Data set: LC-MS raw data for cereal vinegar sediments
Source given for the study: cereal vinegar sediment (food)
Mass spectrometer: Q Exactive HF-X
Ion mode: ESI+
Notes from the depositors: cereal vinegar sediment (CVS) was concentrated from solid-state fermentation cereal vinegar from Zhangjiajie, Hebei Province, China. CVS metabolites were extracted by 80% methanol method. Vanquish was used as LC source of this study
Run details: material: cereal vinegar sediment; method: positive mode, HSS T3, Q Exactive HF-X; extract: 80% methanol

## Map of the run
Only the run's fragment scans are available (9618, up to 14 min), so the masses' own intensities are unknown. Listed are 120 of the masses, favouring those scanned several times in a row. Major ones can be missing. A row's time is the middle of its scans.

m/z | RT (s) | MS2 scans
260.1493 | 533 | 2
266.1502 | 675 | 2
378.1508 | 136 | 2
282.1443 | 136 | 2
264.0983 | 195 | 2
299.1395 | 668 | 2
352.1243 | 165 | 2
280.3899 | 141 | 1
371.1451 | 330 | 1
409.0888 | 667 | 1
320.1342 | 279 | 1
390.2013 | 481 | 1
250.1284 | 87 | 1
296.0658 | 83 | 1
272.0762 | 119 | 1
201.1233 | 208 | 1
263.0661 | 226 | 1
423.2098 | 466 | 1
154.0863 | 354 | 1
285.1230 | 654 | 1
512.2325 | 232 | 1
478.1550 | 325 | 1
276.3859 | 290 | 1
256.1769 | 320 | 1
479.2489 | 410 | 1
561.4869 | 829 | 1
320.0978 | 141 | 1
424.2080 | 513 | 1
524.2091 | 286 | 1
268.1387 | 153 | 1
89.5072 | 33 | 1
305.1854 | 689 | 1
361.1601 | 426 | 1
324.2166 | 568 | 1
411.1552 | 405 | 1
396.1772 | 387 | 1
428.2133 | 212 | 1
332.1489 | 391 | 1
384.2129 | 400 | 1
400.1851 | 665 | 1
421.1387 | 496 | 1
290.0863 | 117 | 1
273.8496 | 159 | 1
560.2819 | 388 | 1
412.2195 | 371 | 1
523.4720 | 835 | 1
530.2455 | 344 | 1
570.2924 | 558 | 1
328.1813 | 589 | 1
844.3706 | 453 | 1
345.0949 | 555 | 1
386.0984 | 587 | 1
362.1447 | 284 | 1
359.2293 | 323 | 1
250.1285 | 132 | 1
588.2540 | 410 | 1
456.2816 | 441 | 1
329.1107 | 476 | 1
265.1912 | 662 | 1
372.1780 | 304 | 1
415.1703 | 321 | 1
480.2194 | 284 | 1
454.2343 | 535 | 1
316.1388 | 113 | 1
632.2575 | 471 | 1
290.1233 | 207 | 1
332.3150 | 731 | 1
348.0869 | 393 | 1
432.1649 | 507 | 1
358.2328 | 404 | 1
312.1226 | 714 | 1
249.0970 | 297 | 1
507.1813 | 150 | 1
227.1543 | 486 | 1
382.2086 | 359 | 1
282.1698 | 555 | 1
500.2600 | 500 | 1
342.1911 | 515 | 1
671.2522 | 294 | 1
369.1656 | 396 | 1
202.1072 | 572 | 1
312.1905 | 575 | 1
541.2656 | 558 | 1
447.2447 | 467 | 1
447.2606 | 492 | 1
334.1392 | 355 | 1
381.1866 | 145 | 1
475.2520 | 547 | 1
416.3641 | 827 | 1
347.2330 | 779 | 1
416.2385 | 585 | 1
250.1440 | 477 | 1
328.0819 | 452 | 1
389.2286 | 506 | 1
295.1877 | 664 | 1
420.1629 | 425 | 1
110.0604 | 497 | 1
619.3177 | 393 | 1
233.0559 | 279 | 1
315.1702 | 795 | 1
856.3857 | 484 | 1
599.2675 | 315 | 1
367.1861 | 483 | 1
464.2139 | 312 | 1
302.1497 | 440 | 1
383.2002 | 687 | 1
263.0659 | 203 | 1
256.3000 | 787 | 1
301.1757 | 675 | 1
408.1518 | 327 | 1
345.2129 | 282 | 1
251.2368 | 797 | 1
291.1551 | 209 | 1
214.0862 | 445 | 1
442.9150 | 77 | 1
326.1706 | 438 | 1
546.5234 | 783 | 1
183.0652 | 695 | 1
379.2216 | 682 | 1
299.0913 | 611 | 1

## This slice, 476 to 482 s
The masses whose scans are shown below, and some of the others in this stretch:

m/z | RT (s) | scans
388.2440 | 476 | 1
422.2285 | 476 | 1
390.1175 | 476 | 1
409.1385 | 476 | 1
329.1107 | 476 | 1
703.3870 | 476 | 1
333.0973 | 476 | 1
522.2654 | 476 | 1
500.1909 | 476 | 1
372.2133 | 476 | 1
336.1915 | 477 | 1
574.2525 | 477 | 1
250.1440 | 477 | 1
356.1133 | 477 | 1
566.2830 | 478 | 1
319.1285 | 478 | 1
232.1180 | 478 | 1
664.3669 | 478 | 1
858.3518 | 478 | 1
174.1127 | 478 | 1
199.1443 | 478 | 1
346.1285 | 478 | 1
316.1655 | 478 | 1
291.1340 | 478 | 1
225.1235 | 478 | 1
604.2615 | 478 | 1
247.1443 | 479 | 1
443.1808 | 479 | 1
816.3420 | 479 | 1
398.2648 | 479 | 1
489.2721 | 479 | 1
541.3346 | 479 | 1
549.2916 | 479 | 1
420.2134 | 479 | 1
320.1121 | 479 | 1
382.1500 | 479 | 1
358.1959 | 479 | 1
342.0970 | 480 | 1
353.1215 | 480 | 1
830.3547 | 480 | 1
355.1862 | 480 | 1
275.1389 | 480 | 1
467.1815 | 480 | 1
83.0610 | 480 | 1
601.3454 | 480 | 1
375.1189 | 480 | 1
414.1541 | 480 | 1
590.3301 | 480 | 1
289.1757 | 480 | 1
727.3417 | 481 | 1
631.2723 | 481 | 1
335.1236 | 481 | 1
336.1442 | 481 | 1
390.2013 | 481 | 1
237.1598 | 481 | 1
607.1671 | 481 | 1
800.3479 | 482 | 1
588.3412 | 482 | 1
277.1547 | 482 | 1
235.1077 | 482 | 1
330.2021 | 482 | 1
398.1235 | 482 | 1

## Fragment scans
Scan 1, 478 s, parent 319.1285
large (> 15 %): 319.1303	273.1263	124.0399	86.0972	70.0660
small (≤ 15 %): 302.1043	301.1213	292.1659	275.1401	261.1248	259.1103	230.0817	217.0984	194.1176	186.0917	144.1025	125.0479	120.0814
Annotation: Ion formula probably C16H19N2O5+. Confidence 0.78.
Fragment ions: 70.0660: C4H8N+; 86.0972: C5H12N+; 120.0814: C8H10N+; 124.0399: C6H6NO2+; 125.0479: C6H7NO2+•; 144.1025: C7H14NO2+; 186.0917: C12H12NO+; 194.1176: C11H16NO2+; 217.0984: C12H13N2O2+; 230.0817: C13H12NO3+; 261.1248: C14H17N2O3+; 275.1401: C15H19N2O3+; 302.1043: C16H16NO5+; 319.1303: C16H19N2O5+ (precursor)

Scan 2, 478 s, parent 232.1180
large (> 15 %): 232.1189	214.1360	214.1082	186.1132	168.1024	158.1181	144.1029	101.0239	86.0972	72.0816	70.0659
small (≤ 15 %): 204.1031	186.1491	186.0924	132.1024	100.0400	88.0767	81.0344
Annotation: Ion formula C10H18NO5+; adduct and structure open. Confidence 1.00. Class: Carboxylic acids and derivatives.
Fragment ions: 70.0659: C4H8N+; 72.0816: C4H10N+; 81.0344: C5H5O+; 86.0972: C5H12N+; 88.0767: C4H10NO+; 100.0400: C4H6NO2+; 101.0239: C4H5O3+; 132.1024: C6H14NO2+; 144.1029: C7H14NO2+; 158.1181: C8H16NO2+; 168.1024: C9H14NO2+; 186.1132: C9H16NO3+; 214.1082: C10H16NO4+; 232.1189: C10H18NO5+ (precursor)

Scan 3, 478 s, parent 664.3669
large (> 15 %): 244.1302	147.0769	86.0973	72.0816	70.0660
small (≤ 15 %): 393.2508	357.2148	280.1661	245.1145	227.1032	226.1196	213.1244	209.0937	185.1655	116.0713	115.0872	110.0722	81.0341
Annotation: Ion formula C31H50N7O9+; adduct and structure open. Confidence 0.92.
Fragment ions: 70.0660: C4H8N+; 72.0816: C4H10N+; 86.0973: C5H12N+; 110.0722: C5H8N3+; 116.0713: C5H10NO2+; 147.0769: C5H11N2O3+; 213.1244: C10H17N2O3+; 227.1032: C10H15N2O4+; 244.1302: C10H18N3O4+; 280.1661: C14H22N3O3+

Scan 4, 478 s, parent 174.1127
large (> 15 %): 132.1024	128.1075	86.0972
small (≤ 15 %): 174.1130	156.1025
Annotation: Ion formula C8H16NO3+; adduct and structure open. Confidence 1.00. Class: Carboxylic acids and derivatives.
Fragment ions: 86.0972: C5H12N+; 128.1075: C7H14NO+; 132.1024: C6H14NO2+; 174.1130: C8H16NO3+ (precursor)

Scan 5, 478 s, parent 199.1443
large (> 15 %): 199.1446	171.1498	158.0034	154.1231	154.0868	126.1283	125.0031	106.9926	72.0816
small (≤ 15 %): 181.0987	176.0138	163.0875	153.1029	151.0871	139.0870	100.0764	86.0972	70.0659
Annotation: Likely formula C10H18N2O2 ([M+H]+, ion C10H19N2O2+). Confidence 0.82. Class: Carboxylic acids and derivatives.
Fragment ions: 72.0816: C4H10N+; 86.0972: C5H12N+; 100.0764: C5H10NO+; 126.1283: C8H16N+; 139.0870: C7H11N2O+; 151.0871: C8H11N2O+; 153.1029: C8H13N2O+; 154.0868: C8H12NO2+; 154.1231: C9H16NO+; 171.1498: C9H19N2O+; 199.1446: C10H19N2O2+ (precursor)
Structure candidates for C10H18N2O2 [M+H]+, most likely first: 3,6-Diisopropylpiperazine-2,5-dione, CC(C)C1NC(=O)C(C(C)C)NC1=O (51%); not listed (49%)

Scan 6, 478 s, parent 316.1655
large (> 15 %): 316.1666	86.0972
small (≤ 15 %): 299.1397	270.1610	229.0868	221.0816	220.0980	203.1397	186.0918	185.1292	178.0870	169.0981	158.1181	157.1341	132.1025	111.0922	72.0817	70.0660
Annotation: Likely formula C17H21N3O3 ([M+H]+, ion C17H22N3O3+). Confidence 0.96. Class: Carboxylic acids and derivatives.
Fragment ions: 70.0660: C4H8N+; 72.0817: C4H10N+; 86.0972: C5H12N+; 111.0922: C6H11N2+; 132.1025: C6H14NO2+; 157.1341: C8H17N2O+; 158.1181: C8H16NO2+; 169.0981: C8H13N2O2+; 178.0870: C10H12NO2+; 185.1292: C9H17N2O2+; 186.0918: C12H12NO+; 220.0980: C12H14NO3+; 229.0868: C14H13O3+; 270.1610: C16H20N3O+; 299.1397: C17H19N2O3+; 316.1666: C17H22N3O3+ (precursor)

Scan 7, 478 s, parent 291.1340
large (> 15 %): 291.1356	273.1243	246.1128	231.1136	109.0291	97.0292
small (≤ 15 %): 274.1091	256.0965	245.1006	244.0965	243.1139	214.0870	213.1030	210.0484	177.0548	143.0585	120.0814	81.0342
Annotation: Ion formula C15H19N2O4+; adduct and structure open. Confidence 0.99.
Fragment ions: 81.0342: C5H5O+; 97.0292: C5H5O2+; 109.0291: C6H5O2+; 120.0814: C8H10N+; 177.0548: C10H9O3+; 213.1030: C13H13N2O+; 214.0870: C13H12NO2+; 231.1136: C13H15N2O2+; 243.1139: C14H15N2O2+; 246.1128: C14H16NO3+; 273.1243: C15H17N2O3+; 274.1091: C15H16NO4+; 291.1356: C15H19N2O4+ (precursor)

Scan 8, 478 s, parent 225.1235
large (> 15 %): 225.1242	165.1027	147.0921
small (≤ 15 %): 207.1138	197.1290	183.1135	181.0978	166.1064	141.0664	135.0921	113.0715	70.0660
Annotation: Ion formula C11H17N2O3+; adduct and structure open. Confidence 1.00.
Fragment ions: 141.0664: C6H9N2O2+; 147.0921: C9H11N2+; 165.1027: C9H13N2O+; 183.1135: C9H15N2O2+; 207.1138: C11H15N2O2+; 225.1242: C11H17N2O3+ (precursor)

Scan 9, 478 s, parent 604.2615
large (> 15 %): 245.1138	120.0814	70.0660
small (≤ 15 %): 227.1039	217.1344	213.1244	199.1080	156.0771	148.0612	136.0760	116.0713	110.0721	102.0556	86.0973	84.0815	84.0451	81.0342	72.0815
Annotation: Ion formula C28H38N5O10+; adduct and structure open. Confidence 0.99.
Fragment ions: 70.0660: C4H8N+; 72.0815: C4H10N+; 86.0973: C5H12N+; 110.0721: C5H8N3+; 116.0713: C5H10NO2+; 120.0814: C8H10N+; 227.1039: C10H15N2O4+; 245.1138: C10H17N2O5+

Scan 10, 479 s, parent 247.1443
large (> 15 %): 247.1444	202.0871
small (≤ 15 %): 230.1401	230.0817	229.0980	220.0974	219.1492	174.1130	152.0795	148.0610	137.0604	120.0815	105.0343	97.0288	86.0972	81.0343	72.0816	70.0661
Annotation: Ion formula probably C14H19N2O2+. Confidence 0.84.
Fragment ions: 70.0661: C4H8N+; 72.0816: C4H10N+; 81.0343: C5H5O+; 86.0972: C5H12N+; 97.0288: C5H5O2+; 105.0343: C7H5O+; 120.0815: C8H10N+; 137.0604: C8H9O2+; 202.0871: C12H12NO2+; 247.1444: C14H19N2O2+ (precursor)

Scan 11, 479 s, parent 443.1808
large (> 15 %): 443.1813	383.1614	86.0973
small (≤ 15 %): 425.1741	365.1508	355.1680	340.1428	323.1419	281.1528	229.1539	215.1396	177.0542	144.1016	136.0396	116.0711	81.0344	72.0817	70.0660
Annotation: Likely formula C23H26N2O7 ([M+H]+, ion C23H27N2O7+). Confidence 0.84.
Fragment ions: 70.0660: C4H8N+; 72.0817: C4H10N+; 81.0344: C5H5O+; 86.0973: C5H12N+; 116.0711: C5H10NO2+; 136.0396: C7H6NO2+; 144.1016: C7H14NO2+; 215.1396: C10H19N2O3+; 340.1428: C19H20N2O4+•; 355.1680: C20H23N2O4+; 365.1508: C21H21N2O4+; 383.1614: C21H23N2O5+; 425.1741: C23H25N2O6+; 443.1813: C23H27N2O7+ (precursor)

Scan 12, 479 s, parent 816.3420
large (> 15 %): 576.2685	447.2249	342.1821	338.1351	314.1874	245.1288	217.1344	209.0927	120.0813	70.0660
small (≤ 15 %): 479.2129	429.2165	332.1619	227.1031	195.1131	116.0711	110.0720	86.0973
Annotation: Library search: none. No confident formula. Fragments with one fitting formula: 120.0813 C8H10N+, 116.0711 C5H10NO2+, 110.0720 C5H8N3+, 86.0973 C5H12N+, 70.0660 C4H8N+.

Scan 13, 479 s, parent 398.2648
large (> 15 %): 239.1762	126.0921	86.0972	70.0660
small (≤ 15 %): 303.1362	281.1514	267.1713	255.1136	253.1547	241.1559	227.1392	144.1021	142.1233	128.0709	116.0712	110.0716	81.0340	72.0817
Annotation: Likely formula C20H35N3O5 ([M+H]+, ion C20H36N3O5+). Confidence 0.97.
Fragment ions: 70.0660: C4H8N+; 72.0817: C4H10N+; 81.0340: C5H5O+; 86.0972: C5H12N+; 110.0716: C5H8N3+; 116.0712: C5H10NO2+; 126.0921: C7H12NO+; 128.0709: C6H10NO2+; 142.1233: C8H16NO+; 144.1021: C7H14NO2+; 227.1392: C11H19N2O3+; 239.1762: C13H23N2O2+; 241.1559: C12H21N2O3+; 267.1713: C14H23N2O3+; 281.1514: C14H21N2O4+

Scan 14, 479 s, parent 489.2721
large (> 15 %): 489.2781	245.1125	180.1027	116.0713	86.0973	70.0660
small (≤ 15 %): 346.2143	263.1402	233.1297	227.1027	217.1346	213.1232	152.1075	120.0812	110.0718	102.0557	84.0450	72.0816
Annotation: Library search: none. No confident formula. Fragments with one fitting formula: 152.1075 C9H14NO+, 120.0812 C8H10N+, 116.0713 C5H10NO2+, 110.0718 C5H8N3+, 102.0557 C4H8NO2+, 86.0973 C5H12N+, 84.0450 C4H6NO+, 72.0816 C4H10N+, 70.0660 C4H8N+.

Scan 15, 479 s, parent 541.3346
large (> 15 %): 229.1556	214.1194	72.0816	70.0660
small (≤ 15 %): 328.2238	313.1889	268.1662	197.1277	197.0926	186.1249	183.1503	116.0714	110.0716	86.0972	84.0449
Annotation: Likely formula C25H44N6O7 ([M+H]+, ion C25H45N6O7+). Confidence 0.98.
Fragment ions: 70.0660: C4H8N+; 72.0816: C4H10N+; 86.0972: C5H12N+; 116.0714: C5H10NO2+; 186.1249: C8H16N3O2+; 197.0926: C9H13N2O3+; 214.1194: C9H16N3O3+; 229.1556: C11H21N2O3+

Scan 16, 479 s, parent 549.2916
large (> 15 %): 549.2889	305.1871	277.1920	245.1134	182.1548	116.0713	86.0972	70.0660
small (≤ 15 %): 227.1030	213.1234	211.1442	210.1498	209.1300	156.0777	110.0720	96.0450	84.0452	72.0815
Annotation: Ion formula probably C27H41N4O8+. Confidence 0.56.
Fragment ions: 70.0660: C4H8N+; 72.0815: C4H10N+; 84.0452: C4H6NO+; 86.0972: C5H12N+; 96.0450: C5H6NO+; 110.0720: C5H8N3+; 116.0713: C5H10NO2+; 156.0777: C6H10N3O2+; 182.1548: C11H20NO+; 209.1300: C11H17N2O2+; 210.1498: C12H20NO2+; 211.1442: C11H19N2O2+; 227.1030: C10H15N2O4+; 245.1134: C10H17N2O5+; 277.1920: C16H25N2O2+; 305.1871: C17H25N2O3+; 549.2889: C27H41N4O8+ (precursor)

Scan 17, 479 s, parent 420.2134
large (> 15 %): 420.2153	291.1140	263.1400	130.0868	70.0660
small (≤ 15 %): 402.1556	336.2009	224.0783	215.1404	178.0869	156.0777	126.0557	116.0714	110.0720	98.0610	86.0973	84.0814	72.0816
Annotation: Likely formula C21H29N3O6 ([M+H]+, ion C21H30N3O6+). Confidence 0.98.
Fragment ions: 70.0660: C4H8N+; 72.0816: C4H10N+; 84.0814: C5H10N+; 86.0973: C5H12N+; 98.0610: C5H8NO+; 110.0720: C5H8N3+; 116.0714: C5H10NO2+; 126.0557: C6H8NO2+; 130.0868: C6H12NO2+; 156.0777: C6H10N3O2+; 178.0869: C10H12NO2+; 215.1404: C10H19N2O3+; 263.1400: C14H19N2O3+; 291.1140: C18H15N2O2+; 420.2153: C21H30N3O6+ (precursor)

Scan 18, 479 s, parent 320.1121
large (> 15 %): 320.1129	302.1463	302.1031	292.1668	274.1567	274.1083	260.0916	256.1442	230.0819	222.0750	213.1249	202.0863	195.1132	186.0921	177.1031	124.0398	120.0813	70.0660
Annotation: Likely formula C16H17NO6 ([M+H]+, ion C16H18NO6+). Confidence 0.84.
Fragment ions: 70.0660: C4H8N+; 120.0813: C8H10N+; 124.0398: C6H6NO2+; 186.0921: C12H12NO+; 202.0863: C12H12NO2+; 230.0819: C13H12NO3+; 274.1083: C15H16NO4+; 302.1031: C16H16NO5+; 320.1129: C16H18NO6+ (precursor)

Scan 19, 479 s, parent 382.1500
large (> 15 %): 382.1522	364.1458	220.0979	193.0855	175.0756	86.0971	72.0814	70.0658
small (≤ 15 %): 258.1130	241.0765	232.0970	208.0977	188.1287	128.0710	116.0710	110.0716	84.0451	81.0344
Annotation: Ion formula probably C18H24NO8+. Confidence 0.72.
Fragment ions: 70.0658: C4H8N+; 72.0814: C4H10N+; 81.0344: C5H5O+; 84.0451: C4H6NO+; 86.0971: C5H12N+; 116.0710: C5H10NO2+; 128.0710: C6H10NO2+; 175.0756: C11H11O2+; 188.1287: C9H18NO3+; 208.0977: C11H14NO3+; 220.0979: C12H14NO3+; 232.0970: C13H14NO3+; 258.1130: C15H16NO3+; 382.1522: C18H24NO8+ (precursor)

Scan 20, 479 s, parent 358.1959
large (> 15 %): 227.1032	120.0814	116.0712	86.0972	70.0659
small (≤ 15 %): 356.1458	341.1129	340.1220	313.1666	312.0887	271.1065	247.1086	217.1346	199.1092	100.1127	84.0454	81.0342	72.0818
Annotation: Likely formula C16H27N3O6 ([M+H]+, ion C16H28N3O6+). Confidence 0.72.
Fragment ions: 70.0659: C4H8N+; 72.0818: C4H10N+; 81.0342: C5H5O+; 84.0454: C4H6NO+; 86.0972: C5H12N+; 100.1127: C6H14N+; 116.0712: C5H10NO2+; 120.0814: C8H10N+; 199.1092: C9H15N2O3+; 217.1346: C13H17N2O+; 227.1032: C10H15N2O4+; 247.1086: C13H15N2O3+

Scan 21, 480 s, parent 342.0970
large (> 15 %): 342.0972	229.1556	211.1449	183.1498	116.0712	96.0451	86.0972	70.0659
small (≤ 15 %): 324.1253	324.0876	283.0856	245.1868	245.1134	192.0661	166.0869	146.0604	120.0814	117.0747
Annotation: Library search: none. No confident formula. Fragments with one fitting formula: 120.0814 C8H10N+, 116.0712 C5H10NO2+, 96.0451 C5H6NO+, 86.0972 C5H12N+, 70.0659 C4H8N+.

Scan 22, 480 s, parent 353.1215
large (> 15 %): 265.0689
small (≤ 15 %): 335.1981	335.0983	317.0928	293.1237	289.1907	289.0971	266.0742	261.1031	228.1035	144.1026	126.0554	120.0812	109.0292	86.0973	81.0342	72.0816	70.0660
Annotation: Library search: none. No confident formula. Fragments with one fitting formula: 144.1026 C7H14NO2+, 126.0554 C6H8NO2+, 86.0973 C5H12N+, 70.0660 C4H8N+.

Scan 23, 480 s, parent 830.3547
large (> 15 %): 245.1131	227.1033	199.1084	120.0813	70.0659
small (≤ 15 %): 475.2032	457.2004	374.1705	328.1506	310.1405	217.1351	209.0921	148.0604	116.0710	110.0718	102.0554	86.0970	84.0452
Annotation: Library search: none. No confident formula. Fragments with one fitting formula: 120.0813 C8H10N+, 110.0718 C5H8N3+, 86.0970 C5H12N+, 84.0452 C4H6NO+, 70.0659 C4H8N+.

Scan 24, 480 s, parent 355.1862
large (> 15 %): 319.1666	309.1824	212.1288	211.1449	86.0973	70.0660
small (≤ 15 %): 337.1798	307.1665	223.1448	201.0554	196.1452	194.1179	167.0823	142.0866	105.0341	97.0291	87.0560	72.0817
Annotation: Likely formula C17H26N2O6 ([M+H]+, ion C17H27N2O6+). Confidence 0.88.
Fragment ions: 70.0660: C4H8N+; 72.0817: C4H10N+; 86.0973: C5H12N+; 87.0560: C3H7N2O+; 97.0291: C5H5O2+; 105.0341: C7H5O+; 142.0866: C7H12NO2+; 167.0823: C8H11N2O2+; 194.1179: C11H16NO2+; 211.1449: C11H19N2O2+; 212.1288: C11H18NO3+; 223.1448: C12H19N2O2+; 307.1665: C16H23N2O4+; 309.1824: C16H25N2O4+; 319.1666: C17H23N2O4+

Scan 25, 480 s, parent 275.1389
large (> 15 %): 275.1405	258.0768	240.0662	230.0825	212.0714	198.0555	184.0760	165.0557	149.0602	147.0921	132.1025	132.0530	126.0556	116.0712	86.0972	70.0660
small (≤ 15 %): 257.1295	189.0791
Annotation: Ion formula C15H19N2O3+; adduct and structure open. Confidence 0.97.
Fragment ions: 70.0660: C4H8N+; 86.0972: C5H12N+; 116.0712: C5H10NO2+; 126.0556: C6H8NO2+; 132.1025: C6H14NO2+; 147.0921: C9H11N2+; 149.0602: C9H9O2+; 165.0557: C9H9O3+; 184.0760: C12H10NO+; 189.0791: C11H11NO2+•; 198.0555: C12H8NO2+; 212.0714: C13H10NO2+; 230.0825: C13H12NO3+; 257.1295: C15H17N2O2+; 275.1405: C15H19N2O3+ (precursor)

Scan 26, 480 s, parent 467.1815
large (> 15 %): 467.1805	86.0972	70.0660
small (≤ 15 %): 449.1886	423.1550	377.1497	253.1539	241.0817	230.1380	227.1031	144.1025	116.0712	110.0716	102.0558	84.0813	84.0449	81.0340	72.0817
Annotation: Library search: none. No confident formula. Fragments with one fitting formula: 144.1025 C7H14NO2+, 116.0712 C5H10NO2+, 110.0716 C5H8N3+, 102.0558 C4H8NO2+, 86.0972 C5H12N+, 84.0813 C5H10N+, 84.0449 C4H6NO+, 81.0340 C5H5O+, 72.0817 C4H10N+, 70.0660 C4H8N+.

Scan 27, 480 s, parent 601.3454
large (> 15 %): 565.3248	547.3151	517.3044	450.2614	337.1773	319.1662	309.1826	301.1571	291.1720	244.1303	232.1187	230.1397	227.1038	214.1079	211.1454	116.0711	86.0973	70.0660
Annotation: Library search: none. Tentative formulas, best first: C28H49N4O10+, score 0.13. Neutral losses: 3 H2O to 547.3151. Fragments with one fitting formula: 116.0711 C5H10NO2+, 86.0973 C5H12N+, 70.0660 C4H8N+.

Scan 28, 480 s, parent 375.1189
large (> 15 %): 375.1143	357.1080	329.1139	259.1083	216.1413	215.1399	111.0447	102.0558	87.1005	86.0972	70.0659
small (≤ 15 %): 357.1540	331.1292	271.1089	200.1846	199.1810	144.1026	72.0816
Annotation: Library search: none. No confident formula. Neutral losses: CH2O2 to 329.1139. Fragments with one fitting formula: 144.1026 C7H14NO2+, 111.0447 C6H7O2+, 102.0558 C4H8NO2+, 86.0972 C5H12N+, 72.0816 C4H10N+, 70.0659 C4H8N+.

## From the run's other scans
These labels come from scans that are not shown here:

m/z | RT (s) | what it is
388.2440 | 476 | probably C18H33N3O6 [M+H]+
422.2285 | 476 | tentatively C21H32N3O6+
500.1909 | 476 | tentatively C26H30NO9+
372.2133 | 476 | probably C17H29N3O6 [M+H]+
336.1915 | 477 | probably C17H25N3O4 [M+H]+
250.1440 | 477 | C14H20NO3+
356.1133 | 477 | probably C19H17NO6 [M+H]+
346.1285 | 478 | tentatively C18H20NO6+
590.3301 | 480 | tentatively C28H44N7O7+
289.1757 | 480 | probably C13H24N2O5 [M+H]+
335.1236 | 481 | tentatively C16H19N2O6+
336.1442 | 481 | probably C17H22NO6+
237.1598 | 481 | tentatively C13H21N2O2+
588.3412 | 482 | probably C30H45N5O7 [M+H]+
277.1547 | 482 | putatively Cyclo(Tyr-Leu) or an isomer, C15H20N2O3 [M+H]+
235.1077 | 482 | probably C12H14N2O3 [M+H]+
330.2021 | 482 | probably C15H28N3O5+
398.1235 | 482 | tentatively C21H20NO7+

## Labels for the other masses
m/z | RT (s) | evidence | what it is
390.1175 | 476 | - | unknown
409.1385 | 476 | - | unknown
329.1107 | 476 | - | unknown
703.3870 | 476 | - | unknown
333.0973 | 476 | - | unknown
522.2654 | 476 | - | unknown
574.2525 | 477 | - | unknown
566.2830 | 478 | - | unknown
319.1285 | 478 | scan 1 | tentatively C16H19N2O5+
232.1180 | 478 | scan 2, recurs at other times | C10H18NO5+ (perhaps background, or a peak's tail)
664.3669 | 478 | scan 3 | C31H50N7O9+
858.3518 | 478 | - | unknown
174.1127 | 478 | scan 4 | C8H16NO3+
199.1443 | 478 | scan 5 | probably C10H18N2O2 [M+H]+
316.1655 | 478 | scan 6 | probably C17H21N3O3 [M+H]+
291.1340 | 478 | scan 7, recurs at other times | C15H19N2O4+ (perhaps background, or a peak's tail)
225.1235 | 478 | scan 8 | C11H17N2O3+
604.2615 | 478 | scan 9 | C28H38N5O10+
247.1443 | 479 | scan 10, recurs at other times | tentatively C14H19N2O2+ (perhaps background, or a peak's tail)
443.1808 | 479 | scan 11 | probably C23H26N2O7 [M+H]+
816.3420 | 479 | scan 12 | unknown
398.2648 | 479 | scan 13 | probably C20H35N3O5 [M+H]+
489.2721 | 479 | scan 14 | unknown
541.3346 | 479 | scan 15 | probably C25H44N6O7 [M+H]+
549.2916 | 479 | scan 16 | tentatively C27H41N4O8+
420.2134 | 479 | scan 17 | probably C21H29N3O6 [M+H]+
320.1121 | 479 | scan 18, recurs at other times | probably C16H17NO6 [M+H]+ (perhaps background, or a peak's tail)
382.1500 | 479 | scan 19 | tentatively C18H24NO8+
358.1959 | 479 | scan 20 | probably C16H27N3O6 [M+H]+
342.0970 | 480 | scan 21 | unknown
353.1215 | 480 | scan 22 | unknown
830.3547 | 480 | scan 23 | unknown
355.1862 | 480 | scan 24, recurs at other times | probably C17H26N2O6 [M+H]+ (perhaps background, or a peak's tail)
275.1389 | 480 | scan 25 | C15H19N2O3+
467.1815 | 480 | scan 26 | unknown
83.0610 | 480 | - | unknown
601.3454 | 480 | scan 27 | unknown
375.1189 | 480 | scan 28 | unknown
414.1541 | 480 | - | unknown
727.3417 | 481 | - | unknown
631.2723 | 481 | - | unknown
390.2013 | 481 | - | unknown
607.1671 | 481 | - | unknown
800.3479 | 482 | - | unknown